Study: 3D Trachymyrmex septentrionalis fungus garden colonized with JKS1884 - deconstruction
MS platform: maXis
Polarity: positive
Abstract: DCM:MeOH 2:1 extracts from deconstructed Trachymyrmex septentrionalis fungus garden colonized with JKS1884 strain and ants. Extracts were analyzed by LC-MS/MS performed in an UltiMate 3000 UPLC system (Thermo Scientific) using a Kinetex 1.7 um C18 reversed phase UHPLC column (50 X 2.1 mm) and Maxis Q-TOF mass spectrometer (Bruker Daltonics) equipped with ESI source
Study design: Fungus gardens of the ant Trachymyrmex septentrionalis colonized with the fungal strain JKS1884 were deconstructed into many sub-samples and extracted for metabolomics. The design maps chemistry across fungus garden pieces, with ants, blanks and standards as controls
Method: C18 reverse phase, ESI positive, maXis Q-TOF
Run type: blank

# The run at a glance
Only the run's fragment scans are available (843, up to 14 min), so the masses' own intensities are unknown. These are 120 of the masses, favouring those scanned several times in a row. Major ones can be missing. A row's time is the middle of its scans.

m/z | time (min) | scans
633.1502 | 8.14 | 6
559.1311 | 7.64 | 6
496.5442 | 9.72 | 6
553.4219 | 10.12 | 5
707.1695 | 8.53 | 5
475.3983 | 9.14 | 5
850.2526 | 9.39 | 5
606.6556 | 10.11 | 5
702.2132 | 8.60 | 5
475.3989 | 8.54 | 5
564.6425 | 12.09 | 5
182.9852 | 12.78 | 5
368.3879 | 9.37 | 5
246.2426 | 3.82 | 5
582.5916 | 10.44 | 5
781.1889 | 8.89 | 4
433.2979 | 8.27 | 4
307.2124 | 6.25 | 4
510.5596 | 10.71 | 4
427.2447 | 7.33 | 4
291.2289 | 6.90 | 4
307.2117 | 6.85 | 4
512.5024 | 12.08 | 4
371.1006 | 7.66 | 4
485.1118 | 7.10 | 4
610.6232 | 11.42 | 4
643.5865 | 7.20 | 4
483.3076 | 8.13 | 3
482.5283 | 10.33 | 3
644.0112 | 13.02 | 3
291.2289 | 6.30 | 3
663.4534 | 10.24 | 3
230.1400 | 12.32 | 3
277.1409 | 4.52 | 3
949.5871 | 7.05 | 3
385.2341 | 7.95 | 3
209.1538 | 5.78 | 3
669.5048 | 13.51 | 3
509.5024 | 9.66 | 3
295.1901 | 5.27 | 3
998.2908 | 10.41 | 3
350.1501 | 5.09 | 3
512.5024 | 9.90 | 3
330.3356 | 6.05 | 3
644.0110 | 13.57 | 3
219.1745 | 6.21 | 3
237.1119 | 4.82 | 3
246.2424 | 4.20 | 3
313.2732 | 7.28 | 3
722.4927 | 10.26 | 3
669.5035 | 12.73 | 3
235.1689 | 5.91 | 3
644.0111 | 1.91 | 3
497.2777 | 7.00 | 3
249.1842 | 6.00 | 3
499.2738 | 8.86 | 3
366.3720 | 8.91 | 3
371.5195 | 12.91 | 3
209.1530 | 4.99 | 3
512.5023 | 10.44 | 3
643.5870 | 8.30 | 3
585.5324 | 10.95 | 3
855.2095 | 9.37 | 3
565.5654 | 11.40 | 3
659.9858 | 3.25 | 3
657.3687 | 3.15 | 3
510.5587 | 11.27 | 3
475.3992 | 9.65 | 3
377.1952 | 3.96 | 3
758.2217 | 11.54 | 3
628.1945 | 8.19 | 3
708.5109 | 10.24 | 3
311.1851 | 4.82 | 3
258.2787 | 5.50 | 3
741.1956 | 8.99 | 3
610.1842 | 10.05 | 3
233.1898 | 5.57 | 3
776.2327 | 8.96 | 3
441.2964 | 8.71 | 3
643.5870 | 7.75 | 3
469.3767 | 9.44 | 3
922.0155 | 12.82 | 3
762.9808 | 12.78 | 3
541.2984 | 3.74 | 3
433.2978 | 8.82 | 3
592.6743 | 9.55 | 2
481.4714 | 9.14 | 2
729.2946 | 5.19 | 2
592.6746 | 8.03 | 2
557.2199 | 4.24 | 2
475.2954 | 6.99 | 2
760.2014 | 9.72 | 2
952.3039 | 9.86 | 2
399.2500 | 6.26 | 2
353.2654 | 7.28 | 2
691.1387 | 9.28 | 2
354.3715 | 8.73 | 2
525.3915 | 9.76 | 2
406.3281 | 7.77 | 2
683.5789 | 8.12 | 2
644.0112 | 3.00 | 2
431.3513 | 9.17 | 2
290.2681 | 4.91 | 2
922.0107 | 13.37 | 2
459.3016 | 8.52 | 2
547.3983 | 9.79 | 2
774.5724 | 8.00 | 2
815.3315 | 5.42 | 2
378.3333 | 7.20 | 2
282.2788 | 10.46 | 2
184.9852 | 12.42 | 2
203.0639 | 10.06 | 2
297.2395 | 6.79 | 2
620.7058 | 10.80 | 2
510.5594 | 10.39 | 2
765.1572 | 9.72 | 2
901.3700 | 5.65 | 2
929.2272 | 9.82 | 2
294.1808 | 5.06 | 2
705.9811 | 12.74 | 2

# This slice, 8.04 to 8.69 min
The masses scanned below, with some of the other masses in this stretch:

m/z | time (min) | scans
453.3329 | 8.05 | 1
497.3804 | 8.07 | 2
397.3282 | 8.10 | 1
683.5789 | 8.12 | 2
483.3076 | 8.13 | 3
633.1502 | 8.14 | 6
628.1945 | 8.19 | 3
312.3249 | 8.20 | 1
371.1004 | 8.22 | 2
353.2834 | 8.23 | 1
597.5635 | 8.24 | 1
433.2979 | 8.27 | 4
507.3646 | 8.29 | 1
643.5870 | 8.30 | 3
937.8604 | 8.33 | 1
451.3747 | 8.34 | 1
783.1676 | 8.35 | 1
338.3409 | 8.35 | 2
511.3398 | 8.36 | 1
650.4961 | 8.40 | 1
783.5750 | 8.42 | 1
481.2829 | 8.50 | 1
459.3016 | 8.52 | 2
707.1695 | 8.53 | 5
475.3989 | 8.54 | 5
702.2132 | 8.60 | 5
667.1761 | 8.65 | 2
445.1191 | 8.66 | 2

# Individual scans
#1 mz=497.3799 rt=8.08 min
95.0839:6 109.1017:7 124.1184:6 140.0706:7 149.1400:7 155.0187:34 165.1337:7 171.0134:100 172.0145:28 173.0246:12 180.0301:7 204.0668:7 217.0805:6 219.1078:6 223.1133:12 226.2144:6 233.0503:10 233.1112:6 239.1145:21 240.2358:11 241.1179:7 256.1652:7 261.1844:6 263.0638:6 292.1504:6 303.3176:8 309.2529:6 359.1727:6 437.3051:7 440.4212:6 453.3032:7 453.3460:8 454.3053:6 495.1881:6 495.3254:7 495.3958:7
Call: Fragments with one fitting formula: 149.1400 C5H17N4O+, 109.1017 C8H13+.

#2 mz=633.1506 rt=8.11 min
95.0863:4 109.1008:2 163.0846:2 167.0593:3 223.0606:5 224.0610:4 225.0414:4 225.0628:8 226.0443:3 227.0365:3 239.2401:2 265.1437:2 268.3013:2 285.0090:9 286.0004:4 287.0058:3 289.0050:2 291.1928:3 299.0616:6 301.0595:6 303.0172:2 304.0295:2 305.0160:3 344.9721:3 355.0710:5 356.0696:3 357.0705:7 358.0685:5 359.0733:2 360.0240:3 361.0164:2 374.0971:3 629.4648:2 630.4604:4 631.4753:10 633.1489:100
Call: Fragments with one fitting formula: 109.1008 C8H13+, 95.0863 C7H11+.

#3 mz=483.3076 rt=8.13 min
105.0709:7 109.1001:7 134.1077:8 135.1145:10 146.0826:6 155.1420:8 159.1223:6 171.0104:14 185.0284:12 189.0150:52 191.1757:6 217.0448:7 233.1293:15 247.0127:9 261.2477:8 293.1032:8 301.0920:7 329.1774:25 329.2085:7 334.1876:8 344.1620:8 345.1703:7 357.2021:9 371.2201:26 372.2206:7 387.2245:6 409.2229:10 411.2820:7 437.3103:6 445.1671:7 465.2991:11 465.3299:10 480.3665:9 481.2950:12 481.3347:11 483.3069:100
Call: Mass differences fit H2O to 465.2991. Fragments with one fitting formula: 105.0709 C8H9+.

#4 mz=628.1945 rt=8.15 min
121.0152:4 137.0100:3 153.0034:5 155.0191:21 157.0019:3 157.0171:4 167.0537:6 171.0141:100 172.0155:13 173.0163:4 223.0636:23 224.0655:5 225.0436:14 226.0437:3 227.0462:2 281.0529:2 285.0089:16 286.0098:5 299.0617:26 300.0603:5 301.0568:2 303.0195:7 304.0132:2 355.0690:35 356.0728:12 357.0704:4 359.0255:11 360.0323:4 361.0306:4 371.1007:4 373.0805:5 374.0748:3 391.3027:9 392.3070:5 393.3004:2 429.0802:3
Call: Likely siloxane background ion. (p = 0.95)

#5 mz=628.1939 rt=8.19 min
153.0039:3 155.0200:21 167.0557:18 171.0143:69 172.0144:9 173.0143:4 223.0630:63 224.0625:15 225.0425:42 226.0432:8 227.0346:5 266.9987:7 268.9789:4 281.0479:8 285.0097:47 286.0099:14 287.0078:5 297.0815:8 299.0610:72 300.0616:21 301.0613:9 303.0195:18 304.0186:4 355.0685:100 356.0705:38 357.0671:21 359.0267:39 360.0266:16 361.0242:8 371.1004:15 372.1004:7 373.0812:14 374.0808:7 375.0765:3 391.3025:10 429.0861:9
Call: Likely siloxane background ion. (p = 0.95)

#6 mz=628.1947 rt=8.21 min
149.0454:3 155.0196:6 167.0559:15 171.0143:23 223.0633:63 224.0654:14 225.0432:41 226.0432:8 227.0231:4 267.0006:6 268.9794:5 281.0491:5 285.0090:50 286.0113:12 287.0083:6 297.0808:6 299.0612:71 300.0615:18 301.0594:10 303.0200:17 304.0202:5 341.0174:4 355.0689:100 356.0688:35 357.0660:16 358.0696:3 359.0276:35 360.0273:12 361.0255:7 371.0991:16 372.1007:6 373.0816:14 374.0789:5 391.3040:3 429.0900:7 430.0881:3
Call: Likely siloxane background ion. (p = 0.95)

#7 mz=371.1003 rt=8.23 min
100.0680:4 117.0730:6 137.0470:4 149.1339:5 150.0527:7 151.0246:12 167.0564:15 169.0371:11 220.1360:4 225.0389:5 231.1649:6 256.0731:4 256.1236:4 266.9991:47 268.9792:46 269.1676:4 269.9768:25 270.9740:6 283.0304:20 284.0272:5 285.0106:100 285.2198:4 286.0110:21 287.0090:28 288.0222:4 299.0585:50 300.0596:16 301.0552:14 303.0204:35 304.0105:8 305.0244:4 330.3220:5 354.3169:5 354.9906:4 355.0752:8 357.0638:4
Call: Likely siloxane background ion. (p = 0.95)

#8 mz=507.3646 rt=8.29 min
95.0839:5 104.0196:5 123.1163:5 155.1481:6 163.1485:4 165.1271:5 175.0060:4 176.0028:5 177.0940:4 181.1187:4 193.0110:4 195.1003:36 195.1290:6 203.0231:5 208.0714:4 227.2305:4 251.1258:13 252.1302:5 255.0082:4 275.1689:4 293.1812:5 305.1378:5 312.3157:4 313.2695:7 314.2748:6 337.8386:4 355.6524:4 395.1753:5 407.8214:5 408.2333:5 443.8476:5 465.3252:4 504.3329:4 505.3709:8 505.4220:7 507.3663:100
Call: Tentative composition C28H52NaO6+.

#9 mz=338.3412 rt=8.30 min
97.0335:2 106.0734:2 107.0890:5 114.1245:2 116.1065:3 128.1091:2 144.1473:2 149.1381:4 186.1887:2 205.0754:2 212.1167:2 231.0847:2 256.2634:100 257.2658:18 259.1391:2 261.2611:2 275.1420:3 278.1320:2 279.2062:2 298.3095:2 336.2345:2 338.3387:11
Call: C22H44NO+; most likely C22H43NO as [M+H]+. No structure assigned. (p = 0.90). Likely class: Fatty Acyls. A better scan would help confirm this.
Peak formulas, by exact mass: m/z 338.3387 C22H44NO+ (precursor); m/z 256.2634 C16H34NO+

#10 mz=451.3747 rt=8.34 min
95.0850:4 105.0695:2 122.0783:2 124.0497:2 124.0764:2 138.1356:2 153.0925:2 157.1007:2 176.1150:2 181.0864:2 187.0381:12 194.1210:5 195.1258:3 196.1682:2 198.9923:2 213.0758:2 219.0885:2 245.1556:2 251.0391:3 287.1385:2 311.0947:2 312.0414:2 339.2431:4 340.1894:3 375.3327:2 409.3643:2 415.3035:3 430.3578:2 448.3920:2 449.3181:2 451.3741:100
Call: Mass differences fit C2H2O to 409.3643. Fragments with one fitting formula: 157.1007 C12H13+, 124.0764 C7H10NO+, 105.0695 C8H9+, 95.0850 C7H11+.

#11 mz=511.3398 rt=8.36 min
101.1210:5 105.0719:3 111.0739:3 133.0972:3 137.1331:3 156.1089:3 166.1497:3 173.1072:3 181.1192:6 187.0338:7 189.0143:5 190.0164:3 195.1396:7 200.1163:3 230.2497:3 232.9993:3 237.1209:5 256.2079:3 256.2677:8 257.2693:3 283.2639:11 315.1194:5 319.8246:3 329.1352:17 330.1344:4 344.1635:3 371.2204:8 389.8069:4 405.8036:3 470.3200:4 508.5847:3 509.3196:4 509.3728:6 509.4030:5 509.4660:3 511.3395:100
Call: Tentative composition C30H48NaO5+.

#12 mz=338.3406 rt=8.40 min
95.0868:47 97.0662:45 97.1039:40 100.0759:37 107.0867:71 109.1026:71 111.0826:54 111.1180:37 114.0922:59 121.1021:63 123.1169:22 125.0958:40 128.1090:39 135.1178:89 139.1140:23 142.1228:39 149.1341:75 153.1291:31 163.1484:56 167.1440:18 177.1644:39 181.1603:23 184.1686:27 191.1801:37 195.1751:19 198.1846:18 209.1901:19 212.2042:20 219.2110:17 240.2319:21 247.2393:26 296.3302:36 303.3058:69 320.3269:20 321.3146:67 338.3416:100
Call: C22H44NO+; most likely C22H43NO as [M+H]+. No structure assigned. (p = 0.96). Likely class: Fatty Acyls.
Peak formulas, by exact mass: m/z 338.3416 C22H44NO+ (precursor); m/z 321.3146 C22H41O+; m/z 303.3058 C22H39+; m/z 296.3302 C20H42N+; m/z 240.2319 C15H30NO+; m/z 209.1901 C14H25O+; m/z 198.1846 C12H24NO+; m/z 195.1751 C13H23O+; m/z 177.1644 C13H21+; m/z 167.1440 C11H19O+; m/z 163.1484 C12H19+; m/z 142.1228 C8H16NO+; m/z 135.1178 C10H15+; m/z 125.0958 C8H13O+; m/z 123.1169 C9H15+; m/z 121.1021 C9H13+; m/z 114.0922 C6H12NO+; m/z 111.1180 C8H15+; m/z 107.0867 C8H11+; m/z 100.0759 C5H10NO+

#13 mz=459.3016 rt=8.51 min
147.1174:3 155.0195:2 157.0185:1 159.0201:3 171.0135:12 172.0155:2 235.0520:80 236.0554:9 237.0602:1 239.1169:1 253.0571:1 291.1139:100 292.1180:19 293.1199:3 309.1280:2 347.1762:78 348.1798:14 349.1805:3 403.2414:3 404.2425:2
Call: C28H44O3P+; most likely C28H43O3P as [M+H]+. No structure assigned. (p = 0.91). Likely class: Benzene and substituted derivatives.
Chance of each structure for C28H43O3P [M+H]+: bis(2,4-ditert-butylphenyl) hydrogen phosphite, CC(C)(C)c1ccc(OP(O)Oc2ccc(C(C)(C)C)cc2C(C)(C)C)c(C(C)(C)C)c1, p=49%; bis(3,5-ditert-butylphenyl) hydrogen phosphite, CC(C)(C)c1cc(OP(O)Oc2cc(C(C)(C)C)cc(C(C)(C)C)c2)cc(C(C)(C)C)c1, p=3%; bis(3,4-ditert-butylphenyl) hydrogen phosphite, CC(C)(C)c1ccc(OP(O)Oc2ccc(C(C)(C)C)c(C(C)(C)C)c2)cc1C(C)(C)C, p=3%; other, p=45%
Peak formulas, by exact mass: m/z 347.1762 C20H28O3P+; m/z 291.1139 C16H20O3P+; m/z 235.0520 C12H12O3P+

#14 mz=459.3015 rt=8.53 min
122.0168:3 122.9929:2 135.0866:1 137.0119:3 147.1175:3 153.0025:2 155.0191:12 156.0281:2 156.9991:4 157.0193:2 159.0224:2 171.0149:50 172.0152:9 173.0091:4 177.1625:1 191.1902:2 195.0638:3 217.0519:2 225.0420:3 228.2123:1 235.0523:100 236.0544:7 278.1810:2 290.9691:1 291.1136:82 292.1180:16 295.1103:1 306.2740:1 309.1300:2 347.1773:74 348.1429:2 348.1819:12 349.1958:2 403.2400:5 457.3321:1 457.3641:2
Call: C28H44O3P+; most likely C28H43O3P as [M+H]+. No structure assigned. (p = 0.88). Likely class: Benzene and substituted derivatives.
Chance of each structure for C28H43O3P [M+H]+: bis(2,4-ditert-butylphenyl) hydrogen phosphite, CC(C)(C)c1ccc(OP(O)Oc2ccc(C(C)(C)C)cc2C(C)(C)C)c(C(C)(C)C)c1, p=49%; bis(3,5-ditert-butylphenyl) hydrogen phosphite, CC(C)(C)c1cc(OP(O)Oc2cc(C(C)(C)C)cc(C(C)(C)C)c2)cc(C(C)(C)C)c1, p=3%; bis(3,4-ditert-butylphenyl) hydrogen phosphite, CC(C)(C)c1ccc(OP(O)Oc2ccc(C(C)(C)C)c(C(C)(C)C)c2)cc1C(C)(C)C, p=3%; other, p=45%
Peak formulas, by exact mass: m/z 403.2400 C24H36O3P+; m/z 347.1773 C20H28O3P+; m/z 291.1136 C16H20O3P+; m/z 235.0523 C12H12O3P+

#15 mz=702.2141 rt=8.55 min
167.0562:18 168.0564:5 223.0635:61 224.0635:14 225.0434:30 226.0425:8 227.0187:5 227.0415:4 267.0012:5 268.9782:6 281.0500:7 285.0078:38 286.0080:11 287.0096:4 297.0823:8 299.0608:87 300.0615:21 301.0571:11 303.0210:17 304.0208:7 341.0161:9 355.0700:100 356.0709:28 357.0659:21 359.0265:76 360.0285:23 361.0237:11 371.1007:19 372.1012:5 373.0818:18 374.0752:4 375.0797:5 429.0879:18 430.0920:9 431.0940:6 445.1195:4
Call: Likely siloxane background ion. (p = 0.95)

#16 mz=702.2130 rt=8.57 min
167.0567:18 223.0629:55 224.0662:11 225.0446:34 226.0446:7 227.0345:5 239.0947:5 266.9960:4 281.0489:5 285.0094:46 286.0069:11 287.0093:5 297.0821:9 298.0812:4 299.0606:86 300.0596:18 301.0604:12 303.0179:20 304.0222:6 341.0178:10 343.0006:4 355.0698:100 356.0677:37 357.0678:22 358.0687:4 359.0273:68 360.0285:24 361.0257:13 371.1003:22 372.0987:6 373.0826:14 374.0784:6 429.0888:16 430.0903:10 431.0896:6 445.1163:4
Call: Likely siloxane background ion. (p = 0.95)

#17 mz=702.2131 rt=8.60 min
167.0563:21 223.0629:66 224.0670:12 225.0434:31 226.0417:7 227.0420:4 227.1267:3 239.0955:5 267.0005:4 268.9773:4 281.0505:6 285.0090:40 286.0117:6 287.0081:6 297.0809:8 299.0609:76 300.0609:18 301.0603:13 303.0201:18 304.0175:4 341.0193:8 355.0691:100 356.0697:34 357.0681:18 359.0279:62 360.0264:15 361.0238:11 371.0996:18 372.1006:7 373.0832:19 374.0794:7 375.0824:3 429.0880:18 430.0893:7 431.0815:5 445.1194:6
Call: Likely siloxane background ion. (p = 0.95)

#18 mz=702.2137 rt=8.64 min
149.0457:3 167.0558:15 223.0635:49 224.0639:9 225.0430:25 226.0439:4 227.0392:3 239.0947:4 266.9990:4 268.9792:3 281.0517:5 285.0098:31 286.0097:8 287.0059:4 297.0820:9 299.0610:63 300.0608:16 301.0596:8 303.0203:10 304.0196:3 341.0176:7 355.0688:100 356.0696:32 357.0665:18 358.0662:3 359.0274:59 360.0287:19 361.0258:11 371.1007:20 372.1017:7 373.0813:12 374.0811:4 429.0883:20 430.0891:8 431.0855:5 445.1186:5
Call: Likely siloxane background ion. (p = 0.95)

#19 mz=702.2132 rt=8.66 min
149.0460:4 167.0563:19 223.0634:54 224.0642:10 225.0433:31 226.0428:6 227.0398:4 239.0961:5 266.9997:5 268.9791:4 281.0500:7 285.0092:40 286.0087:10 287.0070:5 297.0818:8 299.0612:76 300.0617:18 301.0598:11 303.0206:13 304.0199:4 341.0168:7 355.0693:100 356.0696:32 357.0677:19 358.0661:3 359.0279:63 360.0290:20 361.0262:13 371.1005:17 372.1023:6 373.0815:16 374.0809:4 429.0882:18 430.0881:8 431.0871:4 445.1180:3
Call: Likely siloxane background ion. (p = 0.95)

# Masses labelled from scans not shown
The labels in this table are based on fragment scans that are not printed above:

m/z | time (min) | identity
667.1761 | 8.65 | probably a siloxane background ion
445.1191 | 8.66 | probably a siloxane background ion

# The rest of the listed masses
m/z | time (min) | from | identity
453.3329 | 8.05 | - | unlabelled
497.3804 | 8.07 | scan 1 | unlabelled
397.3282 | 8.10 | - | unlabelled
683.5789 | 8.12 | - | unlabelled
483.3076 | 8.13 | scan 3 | unlabelled
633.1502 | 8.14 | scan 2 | unlabelled
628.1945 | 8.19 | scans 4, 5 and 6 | probably a siloxane background ion
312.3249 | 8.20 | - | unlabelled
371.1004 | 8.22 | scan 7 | probably a siloxane background ion
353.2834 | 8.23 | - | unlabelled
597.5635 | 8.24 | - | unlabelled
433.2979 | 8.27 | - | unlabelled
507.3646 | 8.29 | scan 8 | tentatively C28H52NaO6+
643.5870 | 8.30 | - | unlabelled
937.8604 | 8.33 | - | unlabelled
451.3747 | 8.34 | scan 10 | unlabelled
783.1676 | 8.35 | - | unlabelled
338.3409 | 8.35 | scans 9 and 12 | probably C22H43NO [M+H]+
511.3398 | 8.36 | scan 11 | tentatively C30H48NaO5+
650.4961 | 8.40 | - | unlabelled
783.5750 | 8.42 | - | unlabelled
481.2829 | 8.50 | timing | probably [M+Na]+ of the molecule that gives 459.3016 (C28H43O3P)
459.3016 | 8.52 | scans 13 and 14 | probably C28H43O3P [M+H]+
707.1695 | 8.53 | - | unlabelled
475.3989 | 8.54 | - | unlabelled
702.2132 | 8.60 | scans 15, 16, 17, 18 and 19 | probably a siloxane background ion

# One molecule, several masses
- At 8.52 min, 2 masses probably come from one molecule, C28H43O3P: 459.3016 [M+H]+ and 481.2829 [M+Na]+.